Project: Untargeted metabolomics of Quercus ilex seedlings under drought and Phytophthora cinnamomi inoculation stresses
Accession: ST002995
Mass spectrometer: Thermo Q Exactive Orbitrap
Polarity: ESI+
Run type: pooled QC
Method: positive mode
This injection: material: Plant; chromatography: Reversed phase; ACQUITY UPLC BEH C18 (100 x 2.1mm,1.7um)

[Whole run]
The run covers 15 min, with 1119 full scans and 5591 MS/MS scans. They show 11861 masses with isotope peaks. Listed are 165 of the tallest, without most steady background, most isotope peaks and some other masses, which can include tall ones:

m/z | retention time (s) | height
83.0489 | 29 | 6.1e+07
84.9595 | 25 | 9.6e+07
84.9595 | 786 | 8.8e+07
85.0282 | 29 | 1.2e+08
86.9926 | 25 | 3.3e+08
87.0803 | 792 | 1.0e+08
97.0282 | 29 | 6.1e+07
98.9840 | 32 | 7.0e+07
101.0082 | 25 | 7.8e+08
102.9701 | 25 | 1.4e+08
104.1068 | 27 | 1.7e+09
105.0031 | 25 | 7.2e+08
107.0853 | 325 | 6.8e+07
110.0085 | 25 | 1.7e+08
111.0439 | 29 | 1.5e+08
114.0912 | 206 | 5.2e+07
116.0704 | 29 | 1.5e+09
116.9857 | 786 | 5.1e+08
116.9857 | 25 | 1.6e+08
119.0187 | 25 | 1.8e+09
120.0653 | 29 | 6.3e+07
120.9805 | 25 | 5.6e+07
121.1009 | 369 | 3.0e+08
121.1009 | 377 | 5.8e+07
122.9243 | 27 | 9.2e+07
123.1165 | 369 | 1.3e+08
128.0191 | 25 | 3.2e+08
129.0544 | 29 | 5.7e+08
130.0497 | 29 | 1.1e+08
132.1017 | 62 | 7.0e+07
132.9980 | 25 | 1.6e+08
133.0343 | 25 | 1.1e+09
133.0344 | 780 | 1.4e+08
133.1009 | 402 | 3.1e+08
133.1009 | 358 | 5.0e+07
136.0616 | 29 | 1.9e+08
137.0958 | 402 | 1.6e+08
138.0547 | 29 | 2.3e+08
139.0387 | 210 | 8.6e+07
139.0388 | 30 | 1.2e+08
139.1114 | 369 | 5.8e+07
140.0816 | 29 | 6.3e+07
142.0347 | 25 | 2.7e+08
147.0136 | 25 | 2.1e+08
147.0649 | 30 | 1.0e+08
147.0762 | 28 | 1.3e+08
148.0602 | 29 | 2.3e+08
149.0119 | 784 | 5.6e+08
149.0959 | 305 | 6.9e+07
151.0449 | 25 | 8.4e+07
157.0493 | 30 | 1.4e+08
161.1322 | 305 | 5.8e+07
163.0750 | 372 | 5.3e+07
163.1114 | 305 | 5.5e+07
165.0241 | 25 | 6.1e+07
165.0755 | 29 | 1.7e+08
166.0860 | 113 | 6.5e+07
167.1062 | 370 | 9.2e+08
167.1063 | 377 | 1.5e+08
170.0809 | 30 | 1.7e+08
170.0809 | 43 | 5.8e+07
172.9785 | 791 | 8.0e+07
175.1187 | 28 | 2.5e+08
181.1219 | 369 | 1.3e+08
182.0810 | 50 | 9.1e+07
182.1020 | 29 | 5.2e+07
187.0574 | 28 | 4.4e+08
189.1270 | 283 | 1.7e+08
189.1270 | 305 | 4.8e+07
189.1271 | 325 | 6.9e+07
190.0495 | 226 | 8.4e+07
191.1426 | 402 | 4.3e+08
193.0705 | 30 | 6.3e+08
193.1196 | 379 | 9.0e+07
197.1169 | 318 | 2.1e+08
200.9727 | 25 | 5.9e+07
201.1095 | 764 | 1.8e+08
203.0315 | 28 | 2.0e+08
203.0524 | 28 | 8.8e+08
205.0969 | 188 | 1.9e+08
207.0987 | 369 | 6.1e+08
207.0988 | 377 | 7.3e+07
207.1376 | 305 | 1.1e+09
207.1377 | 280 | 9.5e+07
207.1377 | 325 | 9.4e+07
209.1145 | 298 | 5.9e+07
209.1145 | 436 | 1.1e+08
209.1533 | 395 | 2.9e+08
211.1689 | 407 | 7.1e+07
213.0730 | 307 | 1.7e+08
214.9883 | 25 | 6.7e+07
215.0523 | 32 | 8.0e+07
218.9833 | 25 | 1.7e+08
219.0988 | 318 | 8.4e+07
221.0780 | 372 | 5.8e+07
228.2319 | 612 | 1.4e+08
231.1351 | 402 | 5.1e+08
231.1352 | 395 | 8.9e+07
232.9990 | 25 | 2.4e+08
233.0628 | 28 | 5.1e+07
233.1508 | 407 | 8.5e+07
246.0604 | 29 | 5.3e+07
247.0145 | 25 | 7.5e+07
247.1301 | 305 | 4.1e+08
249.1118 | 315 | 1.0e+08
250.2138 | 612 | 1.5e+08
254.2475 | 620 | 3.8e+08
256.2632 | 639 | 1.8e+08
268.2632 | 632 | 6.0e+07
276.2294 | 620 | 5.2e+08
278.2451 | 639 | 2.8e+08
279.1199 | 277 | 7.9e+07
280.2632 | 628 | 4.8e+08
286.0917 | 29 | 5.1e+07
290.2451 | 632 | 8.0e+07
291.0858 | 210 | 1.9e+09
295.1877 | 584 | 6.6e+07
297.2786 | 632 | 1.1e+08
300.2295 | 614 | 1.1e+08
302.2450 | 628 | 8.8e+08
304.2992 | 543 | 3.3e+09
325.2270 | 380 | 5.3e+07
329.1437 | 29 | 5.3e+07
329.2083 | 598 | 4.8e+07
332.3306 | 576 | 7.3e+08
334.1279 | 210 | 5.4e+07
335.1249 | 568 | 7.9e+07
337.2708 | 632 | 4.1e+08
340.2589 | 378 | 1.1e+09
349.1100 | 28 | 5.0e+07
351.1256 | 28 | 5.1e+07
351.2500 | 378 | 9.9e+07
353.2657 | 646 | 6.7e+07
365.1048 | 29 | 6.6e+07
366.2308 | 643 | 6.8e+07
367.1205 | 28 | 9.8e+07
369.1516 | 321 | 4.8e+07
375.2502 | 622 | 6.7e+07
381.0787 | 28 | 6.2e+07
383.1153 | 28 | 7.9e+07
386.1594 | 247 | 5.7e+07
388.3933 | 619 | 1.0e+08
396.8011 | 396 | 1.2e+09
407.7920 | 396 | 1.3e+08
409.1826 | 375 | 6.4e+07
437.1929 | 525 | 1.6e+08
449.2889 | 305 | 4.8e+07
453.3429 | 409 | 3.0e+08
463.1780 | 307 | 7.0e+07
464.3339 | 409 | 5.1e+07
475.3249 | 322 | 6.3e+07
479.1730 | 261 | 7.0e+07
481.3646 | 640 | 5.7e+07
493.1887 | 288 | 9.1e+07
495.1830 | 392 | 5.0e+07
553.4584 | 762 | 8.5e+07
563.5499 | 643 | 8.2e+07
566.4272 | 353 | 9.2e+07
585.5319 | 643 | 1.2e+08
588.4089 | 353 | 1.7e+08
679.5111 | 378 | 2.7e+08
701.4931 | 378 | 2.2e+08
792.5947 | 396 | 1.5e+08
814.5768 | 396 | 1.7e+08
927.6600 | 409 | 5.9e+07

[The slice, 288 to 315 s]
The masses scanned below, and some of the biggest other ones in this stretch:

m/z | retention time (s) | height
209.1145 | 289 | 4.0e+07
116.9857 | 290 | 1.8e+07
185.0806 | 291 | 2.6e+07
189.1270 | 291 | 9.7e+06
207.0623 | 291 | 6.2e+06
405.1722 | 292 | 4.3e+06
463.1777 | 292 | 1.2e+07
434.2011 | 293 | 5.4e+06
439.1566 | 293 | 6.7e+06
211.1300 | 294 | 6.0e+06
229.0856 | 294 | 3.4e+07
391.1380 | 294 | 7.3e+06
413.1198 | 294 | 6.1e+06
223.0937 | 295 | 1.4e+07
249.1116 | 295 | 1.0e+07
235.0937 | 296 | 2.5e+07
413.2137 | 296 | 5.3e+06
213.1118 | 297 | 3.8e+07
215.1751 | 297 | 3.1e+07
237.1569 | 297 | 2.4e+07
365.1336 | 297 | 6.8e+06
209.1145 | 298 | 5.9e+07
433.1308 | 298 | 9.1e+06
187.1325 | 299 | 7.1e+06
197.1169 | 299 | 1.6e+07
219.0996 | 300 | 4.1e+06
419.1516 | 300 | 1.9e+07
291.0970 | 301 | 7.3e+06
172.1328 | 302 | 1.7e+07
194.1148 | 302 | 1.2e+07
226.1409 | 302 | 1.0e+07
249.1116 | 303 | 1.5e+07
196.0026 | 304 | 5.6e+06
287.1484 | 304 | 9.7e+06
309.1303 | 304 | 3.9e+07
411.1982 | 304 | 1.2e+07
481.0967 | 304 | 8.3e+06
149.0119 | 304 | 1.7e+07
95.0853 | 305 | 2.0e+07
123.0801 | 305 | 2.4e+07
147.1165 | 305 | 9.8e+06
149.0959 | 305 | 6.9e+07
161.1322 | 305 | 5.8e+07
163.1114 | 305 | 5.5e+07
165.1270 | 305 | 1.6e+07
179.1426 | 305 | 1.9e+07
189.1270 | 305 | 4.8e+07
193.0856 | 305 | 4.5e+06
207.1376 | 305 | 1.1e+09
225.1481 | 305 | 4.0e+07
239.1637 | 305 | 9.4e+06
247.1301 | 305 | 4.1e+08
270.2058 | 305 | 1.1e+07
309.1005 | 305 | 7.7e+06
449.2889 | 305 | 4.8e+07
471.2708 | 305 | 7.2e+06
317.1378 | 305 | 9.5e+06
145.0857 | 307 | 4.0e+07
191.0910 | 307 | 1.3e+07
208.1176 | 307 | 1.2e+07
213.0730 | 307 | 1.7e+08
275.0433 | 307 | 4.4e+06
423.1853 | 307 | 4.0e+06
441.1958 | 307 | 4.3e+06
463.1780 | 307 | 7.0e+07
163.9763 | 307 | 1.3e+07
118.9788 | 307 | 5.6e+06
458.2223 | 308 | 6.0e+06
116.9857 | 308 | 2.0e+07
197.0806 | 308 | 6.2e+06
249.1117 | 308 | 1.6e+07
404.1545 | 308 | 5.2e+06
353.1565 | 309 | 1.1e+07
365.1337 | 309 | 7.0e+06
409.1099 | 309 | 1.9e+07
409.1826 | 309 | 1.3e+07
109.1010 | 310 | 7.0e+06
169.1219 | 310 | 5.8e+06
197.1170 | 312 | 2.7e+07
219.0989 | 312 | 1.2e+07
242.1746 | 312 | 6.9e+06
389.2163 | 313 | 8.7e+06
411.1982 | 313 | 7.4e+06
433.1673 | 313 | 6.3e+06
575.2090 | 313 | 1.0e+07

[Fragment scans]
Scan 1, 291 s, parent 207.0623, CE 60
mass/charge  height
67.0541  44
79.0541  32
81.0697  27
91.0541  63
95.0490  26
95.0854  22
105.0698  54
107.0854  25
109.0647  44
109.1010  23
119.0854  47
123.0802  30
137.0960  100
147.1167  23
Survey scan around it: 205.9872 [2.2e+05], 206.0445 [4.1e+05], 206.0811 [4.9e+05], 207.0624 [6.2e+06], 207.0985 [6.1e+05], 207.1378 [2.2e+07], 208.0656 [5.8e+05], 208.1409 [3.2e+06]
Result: C9H12NaO4+; most likely C9H12O4 as [M+Na]+. No structure assigned. Likely class: Phenols. Another ion of the same compound would help confirm this. The spectrum may be mixed.

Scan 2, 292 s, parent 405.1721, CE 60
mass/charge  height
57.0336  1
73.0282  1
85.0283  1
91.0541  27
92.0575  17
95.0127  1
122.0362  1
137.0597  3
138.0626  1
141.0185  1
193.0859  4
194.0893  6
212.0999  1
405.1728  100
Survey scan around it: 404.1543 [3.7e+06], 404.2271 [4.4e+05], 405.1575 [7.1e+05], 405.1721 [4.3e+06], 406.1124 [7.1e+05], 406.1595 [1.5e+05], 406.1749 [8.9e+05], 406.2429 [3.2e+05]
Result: By mass alone: 137.0597 C8H9O2+, 91.0541 C7H7+.

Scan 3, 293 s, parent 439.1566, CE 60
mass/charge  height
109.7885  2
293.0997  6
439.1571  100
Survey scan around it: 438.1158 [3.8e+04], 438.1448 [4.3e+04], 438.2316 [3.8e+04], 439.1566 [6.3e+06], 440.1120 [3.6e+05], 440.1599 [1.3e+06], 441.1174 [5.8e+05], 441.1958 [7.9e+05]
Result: Neutral losses: C6H10O4 to 293.0997. Best ion formula, uncertain: C19H28NaO10+. This scan alone may not settle the call.

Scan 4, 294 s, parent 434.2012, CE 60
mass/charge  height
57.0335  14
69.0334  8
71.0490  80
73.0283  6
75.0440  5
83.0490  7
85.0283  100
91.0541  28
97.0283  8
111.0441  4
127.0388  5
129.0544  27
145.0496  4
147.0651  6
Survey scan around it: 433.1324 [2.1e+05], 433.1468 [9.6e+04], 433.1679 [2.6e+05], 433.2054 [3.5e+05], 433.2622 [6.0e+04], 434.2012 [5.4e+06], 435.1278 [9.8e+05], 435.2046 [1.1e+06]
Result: Peaks explained: 85.0283 C4H5O2+, 71.0490 C4H7O+. C19H32NO10+; most likely C19H28O10 as [M+NH4]+. No structure assigned. Likely class: Organooxygen compounds.
Possible structures for C19H28O10 [M+NH4]+ (probability):
hydrangeifolin I, CC1OC(OCC2OC(OCc3ccccc3)C(O)C(O)C2O)C(O)C(O)C1O 15%
CC1OC(OC2C(OCc3ccccc3)OC(CO)C(O)C2O)C(O)C(O)C1O 12%
none of these 73%

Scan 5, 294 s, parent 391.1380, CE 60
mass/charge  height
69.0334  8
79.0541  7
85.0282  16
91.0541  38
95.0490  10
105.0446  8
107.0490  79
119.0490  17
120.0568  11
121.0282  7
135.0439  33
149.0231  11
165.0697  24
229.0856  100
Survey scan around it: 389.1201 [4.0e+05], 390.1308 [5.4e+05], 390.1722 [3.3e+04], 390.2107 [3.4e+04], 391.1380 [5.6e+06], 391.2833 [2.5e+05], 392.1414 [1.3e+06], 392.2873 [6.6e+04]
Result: The precursor loses C6H10O5 (an anhydrohexose) to 229.0856. Diagnostic: 91.0541 benzyl/tropylium. C20H22O8, [M+H]+: Piceid or an isomer (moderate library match). OCC1OC(Oc2cc(O)cc(C=Cc3ccc(O)cc3)c2)C(O)C(O)C1O The isomer E-Resveratroloside (OCC1OC(Oc2ccc(C=Cc3cc(O)cc(O)c3)cc2)C(O)C(O)C1O) fits about as well. Class: Phenylpropanoids and polyketides > Stilbenes.

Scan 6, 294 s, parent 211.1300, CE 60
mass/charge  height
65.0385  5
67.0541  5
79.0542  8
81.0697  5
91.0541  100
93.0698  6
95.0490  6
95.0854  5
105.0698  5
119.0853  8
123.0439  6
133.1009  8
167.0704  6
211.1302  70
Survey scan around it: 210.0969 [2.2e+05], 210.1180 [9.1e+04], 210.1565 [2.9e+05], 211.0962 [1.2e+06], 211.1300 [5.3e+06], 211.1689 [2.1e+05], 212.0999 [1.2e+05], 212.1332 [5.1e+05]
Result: Peaks explained: 133.1009 C10H13+, 119.0853 C9H11+, 91.0541 C7H7+. Best ion formula, uncertain: C10H20NaO3+.

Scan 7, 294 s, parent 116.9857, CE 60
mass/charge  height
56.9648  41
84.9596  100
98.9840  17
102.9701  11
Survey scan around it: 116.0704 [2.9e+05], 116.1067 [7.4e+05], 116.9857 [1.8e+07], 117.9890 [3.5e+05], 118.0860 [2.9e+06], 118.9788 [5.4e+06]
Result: Likely inorganic or metal-containing ion.

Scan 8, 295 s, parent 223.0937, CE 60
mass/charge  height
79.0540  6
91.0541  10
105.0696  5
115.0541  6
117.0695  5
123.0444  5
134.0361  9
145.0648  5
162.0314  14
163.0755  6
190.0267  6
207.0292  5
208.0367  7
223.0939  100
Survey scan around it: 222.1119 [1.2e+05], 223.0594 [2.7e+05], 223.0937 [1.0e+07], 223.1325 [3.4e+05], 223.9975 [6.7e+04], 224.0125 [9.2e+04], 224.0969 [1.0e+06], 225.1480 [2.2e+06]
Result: C10H16NaO4+; most likely C10H16O4 as [M+Na]+. No structure assigned.

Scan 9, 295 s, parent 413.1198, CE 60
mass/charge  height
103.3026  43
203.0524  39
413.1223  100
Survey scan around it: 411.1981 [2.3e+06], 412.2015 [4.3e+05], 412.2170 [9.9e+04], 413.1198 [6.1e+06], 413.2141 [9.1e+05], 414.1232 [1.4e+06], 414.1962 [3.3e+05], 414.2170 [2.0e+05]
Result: Elutes with scan 5, and the two masses fit one molecule, C20H22O8, as [M+H]+ there and [M+Na]+ here. So this ion is probably C20H22NaO8+.

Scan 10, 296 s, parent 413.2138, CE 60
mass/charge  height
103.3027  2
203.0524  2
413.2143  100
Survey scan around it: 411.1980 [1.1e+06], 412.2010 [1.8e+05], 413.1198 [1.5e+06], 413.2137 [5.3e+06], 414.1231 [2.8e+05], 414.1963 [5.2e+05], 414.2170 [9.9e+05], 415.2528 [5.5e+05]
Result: C19H34NaO8+; most likely C19H34O8 as [M+Na]+. No structure assigned. Another ion of the same compound would help confirm this.

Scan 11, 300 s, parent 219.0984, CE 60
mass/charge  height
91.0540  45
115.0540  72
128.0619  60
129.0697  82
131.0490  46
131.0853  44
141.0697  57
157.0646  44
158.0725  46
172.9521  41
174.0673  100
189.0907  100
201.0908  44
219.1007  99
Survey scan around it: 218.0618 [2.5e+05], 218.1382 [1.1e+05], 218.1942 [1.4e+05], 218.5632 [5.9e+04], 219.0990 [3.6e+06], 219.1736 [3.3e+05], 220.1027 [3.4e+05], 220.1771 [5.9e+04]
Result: By mass alone: 91.0540 C7H7+.

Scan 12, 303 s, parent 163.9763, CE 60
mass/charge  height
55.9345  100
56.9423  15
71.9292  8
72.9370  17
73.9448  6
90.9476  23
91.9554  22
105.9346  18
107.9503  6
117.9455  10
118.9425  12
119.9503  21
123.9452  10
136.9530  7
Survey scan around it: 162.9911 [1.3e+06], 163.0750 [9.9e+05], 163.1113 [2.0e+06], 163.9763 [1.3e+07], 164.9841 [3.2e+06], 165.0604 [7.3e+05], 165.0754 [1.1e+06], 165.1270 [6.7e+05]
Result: Likely inorganic or metal-containing ion.

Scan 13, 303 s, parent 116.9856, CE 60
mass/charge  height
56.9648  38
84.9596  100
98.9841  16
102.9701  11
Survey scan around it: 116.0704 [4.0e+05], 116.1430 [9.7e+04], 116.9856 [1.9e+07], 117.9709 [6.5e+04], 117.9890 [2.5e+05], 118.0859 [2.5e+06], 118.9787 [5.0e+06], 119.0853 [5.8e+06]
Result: Likely inorganic or metal-containing ion.

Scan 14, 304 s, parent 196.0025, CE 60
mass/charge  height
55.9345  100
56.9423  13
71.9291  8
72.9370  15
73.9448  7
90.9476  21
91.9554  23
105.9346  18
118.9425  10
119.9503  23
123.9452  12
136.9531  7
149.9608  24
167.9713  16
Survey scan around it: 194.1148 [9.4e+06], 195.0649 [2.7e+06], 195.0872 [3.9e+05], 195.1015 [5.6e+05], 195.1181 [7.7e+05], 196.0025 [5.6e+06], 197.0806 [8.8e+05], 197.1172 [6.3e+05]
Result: Likely inorganic or metal-containing ion.

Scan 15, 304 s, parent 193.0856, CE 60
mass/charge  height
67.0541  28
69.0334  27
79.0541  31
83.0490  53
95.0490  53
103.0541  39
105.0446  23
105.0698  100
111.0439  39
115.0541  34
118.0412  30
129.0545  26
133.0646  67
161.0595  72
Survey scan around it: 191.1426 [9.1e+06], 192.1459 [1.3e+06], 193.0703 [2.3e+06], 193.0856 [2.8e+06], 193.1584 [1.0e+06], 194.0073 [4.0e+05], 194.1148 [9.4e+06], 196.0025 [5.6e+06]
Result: Neutral losses: CH4O to 161.0595, C2H4O2 to 133.0646. [M+H-H2O]+ of C11H14O4, probably Sinapyl alcohol, COc1cc(C=CCO)cc(OC)c1O. The spectrum may be mixed.
Possible structures for C11H14O4 [M+H-H2O]+ (probability):
Sinapyl alcohol, COc1cc(C=CCO)cc(OC)c1O 80%
none of these 20%

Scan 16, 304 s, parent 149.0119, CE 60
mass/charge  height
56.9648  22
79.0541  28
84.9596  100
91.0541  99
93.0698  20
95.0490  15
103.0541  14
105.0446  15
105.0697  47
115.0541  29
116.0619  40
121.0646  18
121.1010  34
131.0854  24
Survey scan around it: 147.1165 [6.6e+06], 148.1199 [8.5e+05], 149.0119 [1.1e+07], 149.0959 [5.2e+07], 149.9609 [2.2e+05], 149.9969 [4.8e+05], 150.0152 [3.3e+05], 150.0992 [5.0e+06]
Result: Likely calcium adduct ion: CaC3H9O4+. This scan alone may not settle the call. The spectrum may be mixed.

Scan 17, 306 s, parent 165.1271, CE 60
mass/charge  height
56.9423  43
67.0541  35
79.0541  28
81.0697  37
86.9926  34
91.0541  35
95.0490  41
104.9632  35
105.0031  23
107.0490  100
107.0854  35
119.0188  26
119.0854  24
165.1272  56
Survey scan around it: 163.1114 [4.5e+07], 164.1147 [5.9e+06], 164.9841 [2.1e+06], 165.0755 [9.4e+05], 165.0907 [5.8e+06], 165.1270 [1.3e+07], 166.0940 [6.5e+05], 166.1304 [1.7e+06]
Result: Peaks explained: 107.0490 C7H7O+, 95.0490 C6H7O+, 81.0697 C6H9+. Composition C11H17O+; not identified further.

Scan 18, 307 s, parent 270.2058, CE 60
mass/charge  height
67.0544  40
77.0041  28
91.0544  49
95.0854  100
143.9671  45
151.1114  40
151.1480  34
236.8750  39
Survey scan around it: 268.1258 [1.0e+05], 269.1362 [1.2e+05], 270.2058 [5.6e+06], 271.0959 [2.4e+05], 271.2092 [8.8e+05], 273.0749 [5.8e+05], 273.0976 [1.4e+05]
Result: Peaks explained: 151.1114 C10H15O+, 95.0854 C7H11+, 91.0544 C7H7+, 67.0544 C5H7+. Best ion formula, uncertain: C15H28NO3+.

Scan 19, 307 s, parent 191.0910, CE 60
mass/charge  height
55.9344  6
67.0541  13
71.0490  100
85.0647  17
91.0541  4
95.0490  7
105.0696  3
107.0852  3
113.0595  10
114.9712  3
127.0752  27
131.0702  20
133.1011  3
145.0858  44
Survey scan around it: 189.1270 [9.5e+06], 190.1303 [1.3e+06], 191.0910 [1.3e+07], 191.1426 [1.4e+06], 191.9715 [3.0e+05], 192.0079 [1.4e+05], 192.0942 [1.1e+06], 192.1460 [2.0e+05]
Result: Assigned product ions: 145.0858 C7H13O3+, 71.0490 C4H7O+. C8H15O5+; most likely C8H14O5 as [M+H]+. No structure assigned.
Possible structures for C8H14O5 [M+H]+ (probability):
3-hydroxy-3-methoxycarbonyl-4-methylpentanoic acid, COC(=O)C(O)(CC(=O)O)C(C)C 21%
COC(=O)CC(O)(C(=O)O)C(C)C (in silico) 3%
none of these 76%

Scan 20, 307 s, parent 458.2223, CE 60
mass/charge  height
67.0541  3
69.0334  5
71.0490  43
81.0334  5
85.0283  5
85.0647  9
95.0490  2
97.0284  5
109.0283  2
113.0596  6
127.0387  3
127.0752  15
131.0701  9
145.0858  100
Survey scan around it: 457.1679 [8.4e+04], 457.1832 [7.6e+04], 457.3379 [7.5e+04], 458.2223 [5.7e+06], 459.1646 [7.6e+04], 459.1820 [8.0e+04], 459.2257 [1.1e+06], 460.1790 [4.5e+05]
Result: Peaks explained: 145.0858 C7H13O3+, 127.0752 C7H11O2+, 71.0490 C4H7O+. C18H36NO12+; most likely C18H32O12 as [M+NH4]+. No structure assigned. Likely class: Saccharolipids.

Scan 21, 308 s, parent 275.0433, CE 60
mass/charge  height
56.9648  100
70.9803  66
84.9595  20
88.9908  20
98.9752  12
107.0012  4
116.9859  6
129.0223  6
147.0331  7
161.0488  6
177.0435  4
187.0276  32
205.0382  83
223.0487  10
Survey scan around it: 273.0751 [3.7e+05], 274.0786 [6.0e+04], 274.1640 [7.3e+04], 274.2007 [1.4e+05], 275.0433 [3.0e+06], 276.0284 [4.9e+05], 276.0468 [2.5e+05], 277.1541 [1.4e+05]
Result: Likely calcium adduct ion: CaC9H15O7+.

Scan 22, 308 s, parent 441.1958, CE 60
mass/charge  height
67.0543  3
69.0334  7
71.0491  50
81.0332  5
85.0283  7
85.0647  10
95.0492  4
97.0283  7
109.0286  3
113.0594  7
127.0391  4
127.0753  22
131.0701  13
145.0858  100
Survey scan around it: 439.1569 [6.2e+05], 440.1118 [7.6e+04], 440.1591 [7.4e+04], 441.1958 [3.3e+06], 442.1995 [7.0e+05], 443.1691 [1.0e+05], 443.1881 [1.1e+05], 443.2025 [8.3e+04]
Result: Appears at about the same time as scan 20, and the two masses fit one molecule, C18H32O12, as [M+NH4]+ there and [M+H]+ here. The ion is then C18H33O12+.

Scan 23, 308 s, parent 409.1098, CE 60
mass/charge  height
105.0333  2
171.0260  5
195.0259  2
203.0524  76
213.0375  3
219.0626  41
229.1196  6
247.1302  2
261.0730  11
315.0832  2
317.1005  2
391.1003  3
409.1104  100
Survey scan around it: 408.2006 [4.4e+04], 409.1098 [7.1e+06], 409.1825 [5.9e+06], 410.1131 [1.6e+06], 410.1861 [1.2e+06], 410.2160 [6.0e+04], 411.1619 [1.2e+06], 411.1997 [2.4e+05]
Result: Fragment formulas: 261.0730 C12H14NaO5+, 229.1196 C13H18NaO2+, 219.0626 C10H12NaO4+, 203.0524 C6H12NaO6+. C17H22NaO10+; most likely C17H22O10 as [M+Na]+. No structure assigned.

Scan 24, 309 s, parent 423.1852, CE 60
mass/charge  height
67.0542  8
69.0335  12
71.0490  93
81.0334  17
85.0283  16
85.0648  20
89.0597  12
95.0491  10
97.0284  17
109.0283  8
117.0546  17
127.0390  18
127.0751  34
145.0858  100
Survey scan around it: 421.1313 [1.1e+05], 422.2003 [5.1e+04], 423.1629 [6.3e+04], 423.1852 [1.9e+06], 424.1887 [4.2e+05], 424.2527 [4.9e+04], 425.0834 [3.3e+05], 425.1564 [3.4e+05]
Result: Comes out with scan 20, and together they fit one molecule, C18H32O12, as [M+NH4]+ there and [M+H-H2O]+ here. So this ion is probably C18H31O11+.

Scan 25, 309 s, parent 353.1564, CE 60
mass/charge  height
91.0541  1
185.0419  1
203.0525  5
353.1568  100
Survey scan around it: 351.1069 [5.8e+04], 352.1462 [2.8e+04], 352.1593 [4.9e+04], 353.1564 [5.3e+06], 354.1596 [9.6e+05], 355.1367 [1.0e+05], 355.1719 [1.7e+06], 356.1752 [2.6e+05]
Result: Assigned product ions: 203.0525 C6H12NaO6+, 185.0419 C6H10NaO5+, 91.0541 C7H7+. C16H26NaO7+; most likely C16H26O7 as [M+Na]+. No structure assigned.

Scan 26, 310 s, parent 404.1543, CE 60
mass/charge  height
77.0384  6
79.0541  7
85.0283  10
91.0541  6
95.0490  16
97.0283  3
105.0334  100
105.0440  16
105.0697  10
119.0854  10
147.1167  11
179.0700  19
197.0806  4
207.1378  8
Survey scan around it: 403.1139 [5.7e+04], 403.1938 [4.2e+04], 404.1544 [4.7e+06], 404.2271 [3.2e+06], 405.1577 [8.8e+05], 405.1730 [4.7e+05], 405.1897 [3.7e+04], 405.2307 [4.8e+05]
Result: Appears at about the same time as scan 23, and the two masses fit one molecule, C17H22O10, as [M+Na]+ there and [M+NH4]+ here. The ion is then C17H26NO10+.

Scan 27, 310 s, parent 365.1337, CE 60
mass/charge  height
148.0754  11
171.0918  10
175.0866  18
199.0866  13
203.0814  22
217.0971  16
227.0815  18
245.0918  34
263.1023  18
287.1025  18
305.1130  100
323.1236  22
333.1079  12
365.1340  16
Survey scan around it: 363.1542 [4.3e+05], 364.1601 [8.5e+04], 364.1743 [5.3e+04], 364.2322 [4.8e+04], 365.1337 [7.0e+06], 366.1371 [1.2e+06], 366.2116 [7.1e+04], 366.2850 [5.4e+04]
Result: Neutral losses: CH4O to 333.1079, C2H2O to 323.1236, C2H4O2 to 305.1130, C6H10O5 to 203.0814. Peaks explained: 323.1236 C15H19N2O6+, 305.1130 C15H17N2O5+, 245.0918 C13H13N2O3+, 203.0814 C11H11N2O2+. C17H21N2O7+; most likely C17H20N2O7 as [M+H]+. No structure assigned.

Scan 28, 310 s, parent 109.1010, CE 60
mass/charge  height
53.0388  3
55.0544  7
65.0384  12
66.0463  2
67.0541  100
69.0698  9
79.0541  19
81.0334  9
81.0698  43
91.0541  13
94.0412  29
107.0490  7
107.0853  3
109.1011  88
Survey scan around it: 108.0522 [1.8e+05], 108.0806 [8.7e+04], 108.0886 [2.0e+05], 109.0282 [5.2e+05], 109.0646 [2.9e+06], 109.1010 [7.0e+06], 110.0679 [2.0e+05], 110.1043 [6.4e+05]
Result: Fragments: 81.0698 C6H9+, 79.0541 C6H7+, 69.0698 C5H9+, 67.0541 C5H7+, 65.0384 C5H5+, 55.0544 C4H7+. Composition C8H13+; not identified further.

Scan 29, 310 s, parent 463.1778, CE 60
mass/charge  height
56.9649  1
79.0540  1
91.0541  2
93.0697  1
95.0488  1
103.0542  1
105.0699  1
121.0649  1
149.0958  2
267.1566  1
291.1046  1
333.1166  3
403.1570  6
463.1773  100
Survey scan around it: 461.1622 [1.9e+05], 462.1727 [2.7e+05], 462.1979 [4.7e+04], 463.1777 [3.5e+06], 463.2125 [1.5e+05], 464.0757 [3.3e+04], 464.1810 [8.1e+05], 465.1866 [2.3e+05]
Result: Comes out with scan 20, and together they fit one molecule, C18H32O12, as [M+NH4]+ there and [M+Na]+ here. That would make the ion C18H32NaO12+.

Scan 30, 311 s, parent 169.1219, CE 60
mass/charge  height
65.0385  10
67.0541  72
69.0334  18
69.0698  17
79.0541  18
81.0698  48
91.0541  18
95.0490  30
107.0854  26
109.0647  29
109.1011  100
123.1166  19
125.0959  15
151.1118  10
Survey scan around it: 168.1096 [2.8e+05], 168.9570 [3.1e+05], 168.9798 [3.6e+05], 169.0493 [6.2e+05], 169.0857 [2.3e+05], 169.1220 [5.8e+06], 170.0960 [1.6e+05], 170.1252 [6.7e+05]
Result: Fragment formulas: 109.1011 C8H13+, 81.0698 C6H9+, 67.0541 C5H7+. Composition C10H17O2+; not identified further.

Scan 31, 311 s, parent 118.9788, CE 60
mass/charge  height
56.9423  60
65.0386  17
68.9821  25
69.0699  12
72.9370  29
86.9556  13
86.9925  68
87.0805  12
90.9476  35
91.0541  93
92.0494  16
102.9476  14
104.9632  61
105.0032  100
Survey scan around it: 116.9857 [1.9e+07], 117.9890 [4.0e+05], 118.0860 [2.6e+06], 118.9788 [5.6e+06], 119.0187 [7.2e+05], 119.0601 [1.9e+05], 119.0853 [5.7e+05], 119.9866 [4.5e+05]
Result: Neutral losses: C2H4 to 90.9476, C2H6O to 72.9370.

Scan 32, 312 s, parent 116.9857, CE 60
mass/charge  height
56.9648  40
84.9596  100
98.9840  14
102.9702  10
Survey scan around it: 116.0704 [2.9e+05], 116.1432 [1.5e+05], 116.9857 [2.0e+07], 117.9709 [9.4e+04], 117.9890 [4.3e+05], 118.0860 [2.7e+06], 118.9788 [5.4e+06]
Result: Likely inorganic or metal-containing ion.

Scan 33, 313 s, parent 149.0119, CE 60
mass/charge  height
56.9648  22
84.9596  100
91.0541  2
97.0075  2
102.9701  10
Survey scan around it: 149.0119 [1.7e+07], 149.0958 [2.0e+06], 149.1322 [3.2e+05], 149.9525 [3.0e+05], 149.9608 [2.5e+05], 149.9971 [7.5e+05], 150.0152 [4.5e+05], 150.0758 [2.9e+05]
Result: Likely calcium adduct ion: CaC3H9O4+.

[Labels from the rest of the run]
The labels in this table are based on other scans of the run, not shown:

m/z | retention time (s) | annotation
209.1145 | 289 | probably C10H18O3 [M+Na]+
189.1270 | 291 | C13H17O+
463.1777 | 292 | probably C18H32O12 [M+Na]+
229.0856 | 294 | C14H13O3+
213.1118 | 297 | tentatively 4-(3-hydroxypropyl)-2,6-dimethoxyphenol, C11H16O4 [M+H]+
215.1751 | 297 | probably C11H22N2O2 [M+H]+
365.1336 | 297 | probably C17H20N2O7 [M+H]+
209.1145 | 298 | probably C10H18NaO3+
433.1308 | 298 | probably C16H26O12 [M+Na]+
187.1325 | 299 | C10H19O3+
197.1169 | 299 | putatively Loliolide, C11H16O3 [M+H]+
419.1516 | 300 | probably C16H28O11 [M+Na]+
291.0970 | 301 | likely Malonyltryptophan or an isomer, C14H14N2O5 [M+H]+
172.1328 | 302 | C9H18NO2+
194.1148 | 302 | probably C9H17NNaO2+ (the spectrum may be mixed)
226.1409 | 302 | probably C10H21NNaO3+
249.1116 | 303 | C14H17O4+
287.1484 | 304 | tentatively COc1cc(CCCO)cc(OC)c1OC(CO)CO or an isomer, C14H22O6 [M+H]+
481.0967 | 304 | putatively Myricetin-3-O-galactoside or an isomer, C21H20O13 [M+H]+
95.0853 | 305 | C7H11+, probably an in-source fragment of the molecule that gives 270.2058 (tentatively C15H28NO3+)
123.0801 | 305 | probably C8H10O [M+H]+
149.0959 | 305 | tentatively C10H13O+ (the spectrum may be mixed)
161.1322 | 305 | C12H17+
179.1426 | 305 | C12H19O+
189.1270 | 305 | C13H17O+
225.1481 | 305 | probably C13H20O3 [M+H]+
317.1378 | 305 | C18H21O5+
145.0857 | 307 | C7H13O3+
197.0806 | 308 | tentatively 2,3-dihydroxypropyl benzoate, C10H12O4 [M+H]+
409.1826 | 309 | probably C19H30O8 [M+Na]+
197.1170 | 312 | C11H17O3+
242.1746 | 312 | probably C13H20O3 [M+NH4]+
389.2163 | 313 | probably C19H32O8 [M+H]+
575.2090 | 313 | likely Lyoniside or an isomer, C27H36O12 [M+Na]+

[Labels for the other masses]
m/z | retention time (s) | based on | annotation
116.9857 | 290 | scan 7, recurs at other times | probably an inorganic or metal-containing ion (perhaps background, or a peak's tail)
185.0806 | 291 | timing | probably [M+H]+ of the molecule that gives 207.0623 (C9H12O4)
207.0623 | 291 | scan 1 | probably C9H12O4 [M+Na]+ (the spectrum may be mixed)
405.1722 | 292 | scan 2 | unknown
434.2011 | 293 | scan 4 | probably C19H28O10 [M+NH4]+
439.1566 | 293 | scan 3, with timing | probably [M+Na]+ of the molecule that gives 434.2011 (C19H28O10)
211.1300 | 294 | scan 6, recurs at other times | tentatively C10H20NaO3+ (perhaps background, or a peak's tail)
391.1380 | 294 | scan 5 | tentatively Piceid or an isomer, C20H22O8 [M+H]+
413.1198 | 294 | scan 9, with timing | probably [M+Na]+ of the molecule that gives 391.1380 (tentatively Piceid or an isomer)
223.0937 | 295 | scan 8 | probably C10H16O4 [M+Na]+
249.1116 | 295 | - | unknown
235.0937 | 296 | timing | probably [M+Na]+ of the molecule that gives 213.1118 (tentatively 4-(3-hydroxypropyl)-2,6-dimethoxyphenol)
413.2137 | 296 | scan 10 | probably C19H34O8 [M+Na]+
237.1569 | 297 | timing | probably [M+Na]+ of the molecule that gives 215.1751 (C11H22N2O2)
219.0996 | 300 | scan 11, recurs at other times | unknown (perhaps background, or a peak's tail)
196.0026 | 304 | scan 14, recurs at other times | probably an inorganic or metal-containing ion (perhaps background, or a peak's tail)
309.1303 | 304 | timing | probably [M+Na]+ of the molecule that gives 287.1484 (tentatively COc1cc(CCCO)cc(OC)c1OC(CO)CO or an isomer)
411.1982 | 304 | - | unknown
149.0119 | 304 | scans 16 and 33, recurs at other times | probably a calcium adduct ion (perhaps background, or a peak's tail)
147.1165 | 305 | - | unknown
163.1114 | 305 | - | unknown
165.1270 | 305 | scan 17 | C11H17O+
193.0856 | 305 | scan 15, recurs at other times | likely Sinapyl alcohol, C11H14O4 [M+H-H2O]+ (the spectrum may be mixed) (perhaps background, or a peak's tail)
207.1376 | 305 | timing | probably [M+H-H2O]+ of the molecule that gives 225.1481 (C13H20O3)
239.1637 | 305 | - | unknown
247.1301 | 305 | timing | probably [M+Na]+ of the molecule that gives 225.1481 (C13H20O3)
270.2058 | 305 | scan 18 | tentatively C15H28NO3+
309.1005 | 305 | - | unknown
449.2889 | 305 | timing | probably [2M+H]+ of the molecule that gives 225.1481 (C13H20O3)
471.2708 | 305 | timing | probably [2M+Na]+ of the molecule that gives 225.1481 (C13H20O3)
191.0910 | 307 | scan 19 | probably C8H14O5 [M+H]+
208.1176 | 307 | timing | probably [M+NH4]+ of the molecule that gives 191.0910 (C8H14O5)
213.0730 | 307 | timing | probably [M+Na]+ of the molecule that gives 191.0910 (C8H14O5)
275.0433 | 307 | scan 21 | probably a calcium adduct ion
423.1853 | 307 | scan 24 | tentatively C18H31O11+
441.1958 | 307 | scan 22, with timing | probably [M+H]+ of the molecule that gives 463.1780 (C18H32O12)
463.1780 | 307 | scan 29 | probably C18H32O12 [M+Na]+
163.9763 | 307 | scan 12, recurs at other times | probably an inorganic or metal-containing ion (perhaps background, or a peak's tail)
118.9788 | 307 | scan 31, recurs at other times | unknown (perhaps background, or a peak's tail)
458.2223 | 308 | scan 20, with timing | probably [M+NH4]+ of the molecule that gives 463.1780 (C18H32O12)
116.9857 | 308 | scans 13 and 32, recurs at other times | probably an inorganic or metal-containing ion (perhaps background, or a peak's tail)
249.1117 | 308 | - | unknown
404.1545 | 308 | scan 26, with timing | probably [M+NH4]+ of the molecule that gives 409.1099 (C17H22O10)
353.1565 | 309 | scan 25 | probably C16H26O7 [M+Na]+
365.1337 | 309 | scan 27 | probably C17H20N2O7 [M+H]+
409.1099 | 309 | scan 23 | probably C17H22O10 [M+Na]+
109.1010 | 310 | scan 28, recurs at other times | C8H13+ (perhaps background, or a peak's tail)
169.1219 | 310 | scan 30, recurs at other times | C10H17O2+ (perhaps background, or a peak's tail)
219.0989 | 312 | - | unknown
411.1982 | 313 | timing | probably [M+Na]+ of the molecule that gives 389.2163 (C19H32O8)
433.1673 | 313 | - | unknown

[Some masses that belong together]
- At 291 s, 2 masses probably come from one molecule, C9H12O4: 207.0623 [M+Na]+ and 185.0806 [M+H]+.
- At 293 s, 2 masses probably come from one molecule, C19H28O10: 434.2011 [M+NH4]+ and 439.1566 [M+Na]+.
- At 294 s, 2 masses probably come from one molecule, tentatively Piceid or an isomer (C20H22O8): 391.1380 [M+H]+ and 413.1198 [M+Na]+.
- At 297 s, 2 masses probably come from one molecule, tentatively 4-(3-hydroxypropyl)-2,6-dimethoxyphenol (C11H16O4): 213.1118 [M+H]+ and 235.0937 [M+Na]+.
- At 297 s, 2 masses probably come from one molecule, C11H22N2O2: 215.1751 [M+H]+ and 237.1569 [M+Na]+.
- At 304 s, 2 masses probably come from one molecule, tentatively COc1cc(CCCO)cc(OC)c1OC(CO)CO or an isomer (C14H22O6): 287.1484 [M+H]+ and 309.1303 [M+Na]+.
- At 305 s, 5 masses probably come from one molecule, C13H20O3: 225.1481 [M+H]+, 247.1301 [M+Na]+, 207.1376 [M+H-H2O]+, 449.2889 [2M+H]+ and 471.2708 [2M+Na]+.
- At 307 s, 3 masses probably come from one molecule, C18H32O12: 463.1780 [M+Na]+, 441.1958 [M+H]+ and 458.2223 [M+NH4]+.
- At 307 s, 3 masses probably come from one molecule, C8H14O5: 191.0910 [M+H]+, 213.0730 [M+Na]+ and 208.1176 [M+NH4]+.
- At 309 s, 2 masses probably come from one molecule, C17H22O10: 409.1099 [M+Na]+ and 404.1545 [M+NH4]+.
- At 313 s, 2 masses probably come from one molecule, C19H32O8: 389.2163 [M+H]+ and 411.1982 [M+Na]+.